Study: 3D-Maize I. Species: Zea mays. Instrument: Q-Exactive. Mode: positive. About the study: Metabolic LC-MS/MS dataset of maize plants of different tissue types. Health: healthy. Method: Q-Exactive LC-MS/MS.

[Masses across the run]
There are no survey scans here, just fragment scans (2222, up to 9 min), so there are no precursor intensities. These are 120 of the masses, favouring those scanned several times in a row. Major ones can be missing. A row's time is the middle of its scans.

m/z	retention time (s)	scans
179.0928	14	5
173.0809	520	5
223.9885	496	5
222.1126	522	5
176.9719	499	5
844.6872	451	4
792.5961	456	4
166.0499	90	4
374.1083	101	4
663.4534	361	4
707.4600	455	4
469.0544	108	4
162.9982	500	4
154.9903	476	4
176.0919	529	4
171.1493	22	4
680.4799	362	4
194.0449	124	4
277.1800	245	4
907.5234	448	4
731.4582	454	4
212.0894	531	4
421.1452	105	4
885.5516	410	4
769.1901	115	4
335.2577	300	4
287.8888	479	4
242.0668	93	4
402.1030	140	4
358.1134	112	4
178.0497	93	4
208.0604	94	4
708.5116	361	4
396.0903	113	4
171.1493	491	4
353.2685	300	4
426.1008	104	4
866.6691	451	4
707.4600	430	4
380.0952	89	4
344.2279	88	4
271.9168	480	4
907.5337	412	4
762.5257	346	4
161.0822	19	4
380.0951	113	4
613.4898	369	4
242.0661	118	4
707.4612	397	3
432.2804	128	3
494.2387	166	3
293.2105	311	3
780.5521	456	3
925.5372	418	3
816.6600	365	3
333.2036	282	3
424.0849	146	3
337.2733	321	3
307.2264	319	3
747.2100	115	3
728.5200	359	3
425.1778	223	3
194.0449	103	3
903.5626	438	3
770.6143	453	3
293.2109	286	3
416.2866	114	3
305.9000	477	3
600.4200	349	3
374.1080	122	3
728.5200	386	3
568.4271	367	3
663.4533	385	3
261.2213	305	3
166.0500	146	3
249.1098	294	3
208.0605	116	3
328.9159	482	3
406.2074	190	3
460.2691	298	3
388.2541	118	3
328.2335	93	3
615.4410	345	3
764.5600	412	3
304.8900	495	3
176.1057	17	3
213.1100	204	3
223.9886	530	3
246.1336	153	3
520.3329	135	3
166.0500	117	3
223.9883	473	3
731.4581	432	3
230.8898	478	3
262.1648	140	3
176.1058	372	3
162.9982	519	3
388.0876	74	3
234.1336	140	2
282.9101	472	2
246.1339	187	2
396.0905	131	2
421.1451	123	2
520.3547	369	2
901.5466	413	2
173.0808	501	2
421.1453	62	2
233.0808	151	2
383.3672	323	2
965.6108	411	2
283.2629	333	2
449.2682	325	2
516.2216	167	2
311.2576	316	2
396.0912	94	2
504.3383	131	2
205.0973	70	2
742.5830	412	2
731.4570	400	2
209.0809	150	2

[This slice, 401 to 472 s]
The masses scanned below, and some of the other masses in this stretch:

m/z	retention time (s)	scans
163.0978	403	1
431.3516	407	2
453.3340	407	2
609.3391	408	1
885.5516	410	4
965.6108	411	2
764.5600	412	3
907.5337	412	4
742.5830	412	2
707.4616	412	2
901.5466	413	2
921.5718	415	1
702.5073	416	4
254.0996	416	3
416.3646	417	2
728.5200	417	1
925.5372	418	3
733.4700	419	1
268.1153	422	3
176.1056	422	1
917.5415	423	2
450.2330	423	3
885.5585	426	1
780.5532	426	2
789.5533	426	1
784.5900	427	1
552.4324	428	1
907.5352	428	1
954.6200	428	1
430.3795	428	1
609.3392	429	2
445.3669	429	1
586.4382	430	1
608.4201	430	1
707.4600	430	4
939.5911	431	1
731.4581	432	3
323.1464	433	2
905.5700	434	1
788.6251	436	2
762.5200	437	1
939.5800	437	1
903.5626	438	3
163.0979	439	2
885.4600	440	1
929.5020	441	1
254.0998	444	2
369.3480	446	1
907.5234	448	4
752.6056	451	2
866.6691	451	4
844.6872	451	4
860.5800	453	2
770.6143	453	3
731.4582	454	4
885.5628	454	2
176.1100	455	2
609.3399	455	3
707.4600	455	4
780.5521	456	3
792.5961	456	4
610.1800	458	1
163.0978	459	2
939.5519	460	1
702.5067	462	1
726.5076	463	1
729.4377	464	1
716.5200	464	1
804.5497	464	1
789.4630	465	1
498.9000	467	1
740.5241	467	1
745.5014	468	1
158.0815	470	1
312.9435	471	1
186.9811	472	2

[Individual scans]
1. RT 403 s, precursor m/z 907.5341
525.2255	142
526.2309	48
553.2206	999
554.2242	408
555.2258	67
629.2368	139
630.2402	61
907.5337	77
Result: Ion formula probably C55H72N4NaO6+.
Assigned peaks:
  907.5337 precursor
  629.2368 C35H34N4NaO6+
Ranked candidates for C55H72N4O6 [M+Na]+:
  Pheophytin-b, C=Cc1c(C)c2cc3nc(c4c5[nH]c(cc6nc(cc1[nH]2)C(C=O)=C6CC)c(C)c5C(=O)C4C(=O)OC)C(CCC(=O)OCC=C(C)CCCC(C)CCCC(C)CCCC(C)C)C3C: 13%
  none of these: 87%

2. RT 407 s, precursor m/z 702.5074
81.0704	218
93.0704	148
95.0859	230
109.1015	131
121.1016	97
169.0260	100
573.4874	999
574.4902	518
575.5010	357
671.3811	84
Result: Ion formula probably C38H73NO8P+.
Assigned peaks:
  573.4874 C37H65O4+
  169.0260 C4H10O5P+
  121.1016 C9H13+
  109.1015 C8H13+
  95.0859 C7H11+
  93.0704 C7H9+
  81.0704 C6H9+
Ranked candidates for C38H69O8P [M+NH4]+:
  CCC=CCC=CCC=CCCCCCCCC(=O)OC(COC(=O)CCCCCCCCCCCCCCC)COP(=O)(O)OC: 13%
  none of these: 87%

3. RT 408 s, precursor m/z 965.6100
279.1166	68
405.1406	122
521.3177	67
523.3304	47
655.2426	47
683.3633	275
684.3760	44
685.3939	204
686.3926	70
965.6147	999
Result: Ion formula probably C51H91NaO13P+.

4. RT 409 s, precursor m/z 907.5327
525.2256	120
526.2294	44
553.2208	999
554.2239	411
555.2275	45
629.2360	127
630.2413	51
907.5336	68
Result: Ion formula probably C55H72N4NaO6+.
Ranked candidates for C55H72N4O6 [M+Na]+:
  Pheophytin-b, C=Cc1c(C)c2cc3nc(c4c5[nH]c(cc6nc(cc1[nH]2)C(C=O)=C6CC)c(C)c5C(=O)C4C(=O)OC)C(CCC(=O)OCC=C(C)CCCC(C)CCCC(C)CCCC(C)C)C3C: 13%
  none of these: 87%

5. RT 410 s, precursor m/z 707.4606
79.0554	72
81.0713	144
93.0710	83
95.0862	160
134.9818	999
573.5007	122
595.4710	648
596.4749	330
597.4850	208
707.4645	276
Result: Ion formula probably C38H69NaO8P+. This scan alone may not settle the call.
Assigned peaks:
  707.4645 precursor
  597.4850 C37H66NaO4+
  134.9818 CH5NaO4P+
  95.0862 C7H11+
  93.0710 C7H9+
  79.0554 C6H7+
Ranked candidates for C38H69O8P [M+Na]+:
  CCC=CCC=CCC=CCCCCCCCC(=O)OC(COC(=O)CCCCCCCCCCCCCCC)COP(=O)(O)OC: 14%
  CCC=CCC=CCC=CCCCCCCCCCC(=O)OC(COC(=O)CCCCCCCCCCCCC)COP(=O)(O)OC: 8%
  CCCCC=CCC=CCCCCCCCC(=O)OC(COC(=O)CCCCCCCC=CCCCCCCC)COP(=O)(O)OC: 3%
  none of these: 75%

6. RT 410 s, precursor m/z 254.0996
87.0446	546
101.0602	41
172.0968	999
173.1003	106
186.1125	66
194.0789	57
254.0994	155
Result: [M+Na]+ of C10H17NO5; best candidate, uncertain: 2-[acetyl(2-acetyloxyethyl)amino]ethyl acetate, CC(=O)OCCN(CCOC(C)=O)C(C)=O.
Assigned peaks:
  254.0994 precursor
  194.0789 C8H13NNaO3+ (loss of C2H4O2)
  186.1125 C9H16NO3+ (loss of CHNaO2)
  172.0968 C8H14NO3+ (loss of C2H3NaO2)
  101.0602 C5H9O2+
  87.0446 C4H7O2+
Ranked candidates for C10H17NO5 [M+Na]+:
  2-[acetyl(2-acetyloxyethyl)amino]ethyl acetate, CC(=O)OCCN(CCOC(C)=O)C(C)=O: 65%
  none of these: 35%

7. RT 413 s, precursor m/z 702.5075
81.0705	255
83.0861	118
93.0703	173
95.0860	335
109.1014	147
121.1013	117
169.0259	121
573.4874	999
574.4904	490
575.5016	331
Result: Ion formula probably C38H73NO8P+.
Assigned peaks:
  573.4874 C37H65O4+
  169.0259 C4H10O5P+
  121.1013 C9H13+
  109.1014 C8H13+
  95.0860 C7H11+
  93.0703 C7H9+
  83.0861 C6H11+
  81.0705 C6H9+
Ranked candidates for C38H69O8P [M+NH4]+:
  CCC=CCC=CCC=CCCCCCCCC(=O)OC(COC(=O)CCCCCCCCCCCCCCC)COP(=O)(O)OC: 13%
  none of these: 87%

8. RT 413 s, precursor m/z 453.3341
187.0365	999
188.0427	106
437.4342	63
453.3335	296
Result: Ion formula probably C28H46NaO3+.
Assigned peaks:
  453.3335 precursor
  187.0365 C9H8NaO3+
Ranked candidates for C28H46O3 [M+Na]+:
  Cc1c(O)cc2c(c1C=O)OC(C)(CCCC(C)CCCC(C)CCCC(C)C)CC2: 11%
  Cc1cc(O)c(C=O)c2c1OC(C)(CCCC(C)CCCC(C)CCCC(C)C)CC2: 10%
  CC(=O)c1c(O)ccc2c1OC(C)(CCCC(C)CCCC(C)CCCC(C)C)CC2: 6%
  CC(=O)c1cc2c(cc1O)OC(C)(CCCC(C)CCCC(C)CCCC(C)C)CC2: 4%
  none of these: 69%

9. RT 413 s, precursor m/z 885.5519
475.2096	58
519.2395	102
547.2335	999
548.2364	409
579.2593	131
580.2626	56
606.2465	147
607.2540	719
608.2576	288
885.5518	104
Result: C55H73N4O6+; most likely C55H72N4O6 as [M+H]+. No structure assigned.

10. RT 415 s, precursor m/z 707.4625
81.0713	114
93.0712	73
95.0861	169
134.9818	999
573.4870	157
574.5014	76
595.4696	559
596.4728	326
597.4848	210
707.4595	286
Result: C38H69NaO8P+; most likely C38H69O8P as [M+Na]+. No structure assigned. Likely class: Glycerophospholipids. This scan alone may not settle the call.
Assigned peaks:
  707.4595 precursor
  597.4848 C37H66NaO4+
  134.9818 CH5NaO4P+
  95.0861 C7H11+
Ranked candidates for C38H69O8P [M+Na]+:
  CCC=CCC=CCC=CCCCCCCCC(=O)OC(COC(=O)CCCCCCCCCCCCCCC)COP(=O)(O)OC: 16%
  CCC=CCC=CCC=CCCCCCCCCCC(=O)OC(COC(=O)CCCCCCCCCCCCC)COP(=O)(O)OC: 9%
  CCCCC=CCC=CCCCCCCCC(=O)OC(COC(=O)CCCCCCCC=CCCCCCCC)COP(=O)(O)OC: 4%
  none of these: 71%

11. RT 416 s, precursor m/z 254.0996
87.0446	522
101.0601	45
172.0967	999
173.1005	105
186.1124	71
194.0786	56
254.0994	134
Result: [M+Na]+ of C10H17NO5; best candidate, uncertain: 2-[acetyl(2-acetyloxyethyl)amino]ethyl acetate, CC(=O)OCCN(CCOC(C)=O)C(C)=O.
Assigned peaks:
  254.0994 precursor
  194.0786 C8H13NNaO3+ (loss of C2H4O2)
  186.1124 C9H16NO3+ (loss of CHNaO2)
  172.0967 C8H14NO3+ (loss of C2H3NaO2)
  101.0601 C5H9O2+
  87.0446 C4H7O2+
Ranked candidates for C10H17NO5 [M+Na]+:
  2-[acetyl(2-acetyloxyethyl)amino]ethyl acetate, CC(=O)OCCN(CCOC(C)=O)C(C)=O: 65%
  none of these: 35%

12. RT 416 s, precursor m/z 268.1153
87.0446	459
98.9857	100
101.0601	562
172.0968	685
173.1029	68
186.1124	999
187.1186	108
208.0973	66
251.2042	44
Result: C11H19NNaO5+; most likely C11H19NO5 as [M+Na]+. No structure assigned. Another ion of the same compound would help confirm this.
Assigned peaks:
  208.0973 C11H14NO3+
  186.1124 C9H16NO3+ (loss of C2H3NaO2)
  172.0968 C8H14NO3+ (loss of C3H5NaO2)
  101.0601 C5H9O2+
  87.0446 C4H7O2+

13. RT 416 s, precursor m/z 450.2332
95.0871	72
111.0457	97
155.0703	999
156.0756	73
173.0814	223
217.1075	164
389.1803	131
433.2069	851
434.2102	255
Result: Likely 1,4,7,14,17,20-hexaoxacyclohexacosane-8,13,21,26-tetrone, O=C1CCCCC(=O)OCCOCCOC(=O)CCCCC(=O)OCCOCCO1 (C20H32O10, [M+NH4]+).
Assigned peaks:
  433.2069 C20H33O10+ (loss of NH3)
  389.1803 C18H29O9+ (loss of C2H7NO)
  217.1075 C10H17O5+
  173.0814 C8H13O4+
  155.0703 C8H11O3+
Ranked candidates for C20H32O10 [M+NH4]+:
  1,4,7,14,17,20-hexaoxacyclohexacosane-8,13,21,26-tetrone, O=C1CCCCC(=O)OCCOCCOC(=O)CCCCC(=O)OCCOCCO1: 73%
  none of these: 27%

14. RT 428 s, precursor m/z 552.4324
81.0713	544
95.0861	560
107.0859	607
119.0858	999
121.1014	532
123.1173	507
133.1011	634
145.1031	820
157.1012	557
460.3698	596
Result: By mass alone: 157.1012 C12H13+, 133.1011 C10H13+, 123.1173 C9H15+, 121.1014 C9H13+, 119.0858 C9H11+, 107.0859 C8H11+, 95.0861 C7H11+.

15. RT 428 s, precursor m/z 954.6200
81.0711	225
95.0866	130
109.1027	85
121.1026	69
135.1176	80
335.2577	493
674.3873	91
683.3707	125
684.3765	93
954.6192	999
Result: Ion formula probably C48H94NO13P2+.
Assigned peaks:
  954.6192 precursor
  683.3707 C32H61O11P2+
  335.2577 C21H35O3+
  135.1176 C10H15+
  95.0866 C7H11+
  81.0711 C6H9+
Ranked candidates for C48H90O13P2 [M+NH4]+:
  CCC=CCC=CCC=CCCCCCCCC(=O)OC(COC(=O)CCCCCCCCCCCCCCCCCCCCCCC)COP(=O)(O)OCC(O)COP(=O)(O)O: 10%
  none of these: 90%

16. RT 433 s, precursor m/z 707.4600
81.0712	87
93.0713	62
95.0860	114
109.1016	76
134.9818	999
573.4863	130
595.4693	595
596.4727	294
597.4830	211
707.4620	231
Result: Ion formula probably C38H69NaO8P+. This scan alone may not settle the call.
Assigned peaks:
  707.4620 precursor
  573.4863 C35H66NaO4+
  134.9818 CH5NaO4P+
  109.1016 C8H13+
  95.0860 C7H11+
Ranked candidates for C38H69O8P [M+Na]+:
  CCC=CCC=CCC=CCCCCCCCC(=O)OC(COC(=O)CCCCCCCCCCCCCCC)COP(=O)(O)OC: 14%
  CCC=CCC=CCC=CCCCCCCCCCC(=O)OC(COC(=O)CCCCCCCCCCCCC)COP(=O)(O)OC: 8%
  CCCCC=CCC=CCCCCCCCC(=O)OC(COC(=O)CCCCCCCC=CCCCCCCC)COP(=O)(O)OC: 3%
  none of these: 75%

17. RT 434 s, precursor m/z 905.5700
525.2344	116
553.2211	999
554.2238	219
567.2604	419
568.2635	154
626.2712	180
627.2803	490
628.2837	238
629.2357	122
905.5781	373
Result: Ion formula probably C55H75N4O7+. What was isolated is the M+2 isotope of that ion.

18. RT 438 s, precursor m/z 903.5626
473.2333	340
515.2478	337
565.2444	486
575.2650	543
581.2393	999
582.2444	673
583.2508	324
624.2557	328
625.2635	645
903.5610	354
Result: Ion formula probably C55H75N4O7+. This spectrum alone may not be enough to confirm it.
Assigned peaks:
  903.5610 precursor
  581.2393 C33H33N4O6+
  565.2444 C33H33N4O5+

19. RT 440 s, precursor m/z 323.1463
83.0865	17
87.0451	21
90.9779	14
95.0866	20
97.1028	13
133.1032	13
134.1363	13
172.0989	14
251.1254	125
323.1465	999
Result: C15H24NaO6+; most likely C15H24O6 as [M+Na]+. No structure assigned.
Assigned peaks:
  323.1465 precursor
  251.1254 C12H20NaO4+ (loss of C3H4O2)
  95.0866 C7H11+
  87.0451 C4H7O2+
  83.0865 C6H11+
Ranked candidates for C15H24O6 [M+Na]+:
  2-[2-(2-prop-2-enoyloxypropoxy)propoxy]propyl prop-2-enoate, C=CC(=O)OCC(C)OCC(C)OCC(C)OC(=O)C=C: 17%
  3-[3-(3-prop-2-enoyloxypropoxy)propoxy]propyl prop-2-enoate, C=CC(=O)OCCCOCCCOCCCOC(=O)C=C: 5%
  C=CC(=O)OCCOC(=O)CCCCCCCCC(=O)O (in silico): 5%
  8-oxo-8-(4-prop-2-enoyloxybutoxy)octanoic acid, C=CC(=O)OCCCCOC(=O)CCCCCCC(=O)O: 4%
  C=CC(=O)OC(C)COCC(C)OCC(C)OC(=O)C=C: 4%
  none of these: 65%

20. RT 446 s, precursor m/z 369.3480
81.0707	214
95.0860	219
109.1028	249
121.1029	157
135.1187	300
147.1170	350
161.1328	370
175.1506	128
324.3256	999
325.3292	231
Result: By mass alone: 161.1328 C12H17+, 147.1170 C11H15+, 95.0860 C7H11+, 81.0707 C6H9+.

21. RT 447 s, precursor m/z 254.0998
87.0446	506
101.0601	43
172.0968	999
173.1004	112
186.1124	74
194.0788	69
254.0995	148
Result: [M+Na]+ of C10H17NO5; best candidate, uncertain: 2-[acetyl(2-acetyloxyethyl)amino]ethyl acetate, CC(=O)OCCN(CCOC(C)=O)C(C)=O.
Assigned peaks:
  254.0995 precursor
  194.0788 C8H13NNaO3+ (loss of C2H4O2)
  186.1124 C9H16NO3+ (loss of CHNaO2)
  172.0968 C8H14NO3+ (loss of C2H3NaO2)
  101.0601 C5H9O2+
  87.0446 C4H7O2+
Ranked candidates for C10H17NO5 [M+Na]+:
  2-[acetyl(2-acetyloxyethyl)amino]ethyl acetate, CC(=O)OCCN(CCOC(C)=O)C(C)=O: 65%
  none of these: 35%

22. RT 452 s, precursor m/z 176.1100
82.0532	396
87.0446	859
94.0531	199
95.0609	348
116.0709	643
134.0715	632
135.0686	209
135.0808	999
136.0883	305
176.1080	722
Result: Ion formula probably C11H14NO+.

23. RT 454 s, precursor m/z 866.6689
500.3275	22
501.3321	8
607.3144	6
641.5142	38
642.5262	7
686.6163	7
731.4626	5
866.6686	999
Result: Ion formula probably C48H93NNaO10+.

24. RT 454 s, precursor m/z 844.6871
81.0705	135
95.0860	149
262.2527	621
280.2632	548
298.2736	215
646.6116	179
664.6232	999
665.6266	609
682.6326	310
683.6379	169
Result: A weak lead: HexCer 42:1;O4, C48H93NO10, [M+H]+.
Assigned peaks:
  683.6379 C46H83O3+
  665.6266 C46H81O2+
  664.6232 C42H82NO4+
  280.2632 C18H34NO+
  262.2527 C18H32N+
  95.0860 C7H11+
  81.0705 C6H9+

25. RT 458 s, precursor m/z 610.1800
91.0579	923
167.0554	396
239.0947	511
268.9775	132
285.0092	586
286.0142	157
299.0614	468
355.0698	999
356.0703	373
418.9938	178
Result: Reads as siloxane background ion.

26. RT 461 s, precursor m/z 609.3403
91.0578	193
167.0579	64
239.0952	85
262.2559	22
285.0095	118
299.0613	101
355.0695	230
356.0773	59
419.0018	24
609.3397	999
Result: Reads as siloxane background ion.

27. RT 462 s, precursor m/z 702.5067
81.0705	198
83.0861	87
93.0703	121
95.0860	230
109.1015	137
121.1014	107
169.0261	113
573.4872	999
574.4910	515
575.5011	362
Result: Ion formula probably C38H73NO8P+.
Assigned peaks:
  573.4872 C37H65O4+
  169.0261 C4H10O5P+
  121.1014 C9H13+
  109.1015 C8H13+
  95.0860 C7H11+
  93.0703 C7H9+
  83.0861 C6H11+
  81.0705 C6H9+
Ranked candidates for C38H69O8P [M+NH4]+:
  CCC=CCC=CCC=CCCCCCCCC(=O)OC(COC(=O)CCCCCCCCCCCCCCC)COP(=O)(O)OC: 13%
  none of these: 87%

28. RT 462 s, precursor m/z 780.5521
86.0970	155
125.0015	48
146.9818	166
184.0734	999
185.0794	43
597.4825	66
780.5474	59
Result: Likely the lipid PC 36:5 (C44H78NO8P, [M+H]+).
Assigned peaks:
  780.5474 precursor
  184.0734 C5H15NO4P+
  86.0970 C5H12N+

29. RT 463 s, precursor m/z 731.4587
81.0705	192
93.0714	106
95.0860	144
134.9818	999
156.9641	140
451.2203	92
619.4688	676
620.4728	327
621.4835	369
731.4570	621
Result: By mass alone: 95.0860 C7H11+, 81.0705 C6H9+.

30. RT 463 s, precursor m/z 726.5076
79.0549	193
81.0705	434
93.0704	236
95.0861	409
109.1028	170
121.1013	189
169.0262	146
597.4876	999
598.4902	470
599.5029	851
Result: Ion formula C40H73NO8P+; adduct and structure open.
Assigned peaks:
  599.5029 C39H67O4+
  169.0262 C4H10O5P+
  121.1013 C9H13+
  95.0861 C7H11+
  93.0704 C7H9+
  81.0705 C6H9+
  79.0549 C6H7+

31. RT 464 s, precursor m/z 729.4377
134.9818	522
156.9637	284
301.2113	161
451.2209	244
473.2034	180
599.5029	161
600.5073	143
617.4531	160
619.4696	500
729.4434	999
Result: No annotation.

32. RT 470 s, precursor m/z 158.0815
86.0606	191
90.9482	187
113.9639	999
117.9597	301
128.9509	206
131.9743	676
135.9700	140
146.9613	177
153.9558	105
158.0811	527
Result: Reads as inorganic or metal-containing ion.

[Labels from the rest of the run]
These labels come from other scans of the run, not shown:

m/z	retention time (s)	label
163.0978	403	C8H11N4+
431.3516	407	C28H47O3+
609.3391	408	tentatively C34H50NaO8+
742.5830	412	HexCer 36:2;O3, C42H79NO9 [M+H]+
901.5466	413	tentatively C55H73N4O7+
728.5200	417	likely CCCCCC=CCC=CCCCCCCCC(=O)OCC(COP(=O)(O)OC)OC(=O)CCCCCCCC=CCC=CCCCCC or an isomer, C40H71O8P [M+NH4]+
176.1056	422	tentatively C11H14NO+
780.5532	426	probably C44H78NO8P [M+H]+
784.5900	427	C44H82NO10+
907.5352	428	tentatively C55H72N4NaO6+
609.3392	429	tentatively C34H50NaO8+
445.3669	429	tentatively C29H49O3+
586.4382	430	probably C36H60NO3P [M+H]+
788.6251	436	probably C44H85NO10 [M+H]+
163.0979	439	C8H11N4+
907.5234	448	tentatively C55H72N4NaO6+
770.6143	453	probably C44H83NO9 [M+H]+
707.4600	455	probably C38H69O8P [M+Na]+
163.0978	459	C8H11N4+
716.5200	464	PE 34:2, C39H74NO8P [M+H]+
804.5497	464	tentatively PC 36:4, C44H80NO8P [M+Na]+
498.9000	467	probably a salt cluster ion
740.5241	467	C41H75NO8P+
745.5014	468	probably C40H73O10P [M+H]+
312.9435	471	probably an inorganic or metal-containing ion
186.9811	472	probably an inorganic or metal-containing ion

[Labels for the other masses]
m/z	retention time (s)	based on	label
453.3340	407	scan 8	tentatively C28H46NaO3+
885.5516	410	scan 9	probably C55H72N4O6 [M+H]+
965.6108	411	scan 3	tentatively C51H91NaO13P+
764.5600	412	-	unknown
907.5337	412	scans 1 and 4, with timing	probably [M+Na]+ of the molecule that gives 885.5516 (C55H72N4O6)
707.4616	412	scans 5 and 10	probably C38H69O8P [M+Na]+
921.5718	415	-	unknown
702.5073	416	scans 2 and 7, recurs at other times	tentatively C38H73NO8P+ (perhaps background, or a peak's tail)
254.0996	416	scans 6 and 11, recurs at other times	tentatively 2-[acetyl(2-acetyloxyethyl)amino]ethyl acetate, C10H17NO5 [M+Na]+, usually a lab contaminant (perhaps background, or a peak's tail)
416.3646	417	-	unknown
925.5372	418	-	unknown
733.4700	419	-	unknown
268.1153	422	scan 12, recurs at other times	probably C11H19NO5 [M+Na]+ (perhaps background, or a peak's tail)
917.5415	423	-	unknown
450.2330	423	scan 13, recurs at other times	likely 1,4,7,14,17,20-hexaoxacyclohexacosane-8,13,21,26-tetrone, C20H32O10 [M+NH4]+, usually a lab contaminant (perhaps background, or a peak's tail)
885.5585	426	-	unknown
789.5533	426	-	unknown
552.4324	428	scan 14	unknown
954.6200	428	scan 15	tentatively C48H94NO13P2+
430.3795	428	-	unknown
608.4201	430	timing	probably [M+Na]+ of the molecule that gives 586.4382 (C36H60NO3P)
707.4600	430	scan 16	tentatively C38H69NaO8P+
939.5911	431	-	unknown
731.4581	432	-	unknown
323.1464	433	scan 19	probably C15H24O6 [M+Na]+
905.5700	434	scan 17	perhaps an isotope peak of C55H75N4O7+
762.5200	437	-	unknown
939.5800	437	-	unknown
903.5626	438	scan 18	tentatively C55H75N4O7+
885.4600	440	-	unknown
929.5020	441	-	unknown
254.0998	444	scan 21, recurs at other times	tentatively 2-[acetyl(2-acetyloxyethyl)amino]ethyl acetate, C10H17NO5 [M+Na]+, usually a lab contaminant (perhaps background, or a peak's tail)
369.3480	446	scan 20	unknown
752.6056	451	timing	probably [M+H-H2O]+ of the molecule that gives 770.6143 (C44H83NO9)
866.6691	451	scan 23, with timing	probably [M+Na]+ of the molecule that gives 844.6872 (tentatively HexCer 42:1;O4)
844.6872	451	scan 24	tentatively HexCer 42:1;O4, C48H93NO10 [M+H]+
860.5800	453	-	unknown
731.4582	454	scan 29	unknown
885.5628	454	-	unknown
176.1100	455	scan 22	tentatively C11H14NO+
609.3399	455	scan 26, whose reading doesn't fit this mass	unknown
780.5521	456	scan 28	likely PC 36:5, C44H78NO8P [M+H]+
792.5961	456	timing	probably [M+Na]+ of the molecule that gives 770.6143 (C44H83NO9)
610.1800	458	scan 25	probably a siloxane background ion
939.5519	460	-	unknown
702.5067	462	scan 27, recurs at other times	tentatively C38H73NO8P+ (perhaps background, or a peak's tail)
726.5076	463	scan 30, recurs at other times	C40H73NO8P+ (perhaps background, or a peak's tail)
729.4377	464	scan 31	unknown
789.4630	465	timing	probably [M+2Na-H]+ of the molecule that gives 745.5014 (C40H73O10P)
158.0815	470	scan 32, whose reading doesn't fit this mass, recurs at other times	unknown (perhaps background, or a peak's tail)

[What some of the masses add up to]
- At 410 s, 2 masses probably come from one molecule, C55H72N4O6: 885.5516 [M+H]+ and 907.5337 [M+Na]+.
- At 430 s, 2 masses probably come from one molecule, C36H60NO3P: 586.4382 [M+H]+ and 608.4201 [M+Na]+.
- At 451 s, 2 masses probably come from one molecule, tentatively HexCer 42:1;O4 (C48H93NO10): 844.6872 [M+H]+ and 866.6691 [M+Na]+.
- At 453 s, 3 masses probably come from one molecule, C44H83NO9: 770.6143 [M+H]+, 792.5961 [M+Na]+ and 752.6056 [M+H-H2O]+.
- At 468 s, 2 masses probably come from one molecule, C40H73O10P: 745.5014 [M+H]+ and 789.4630 [M+2Na-H]+.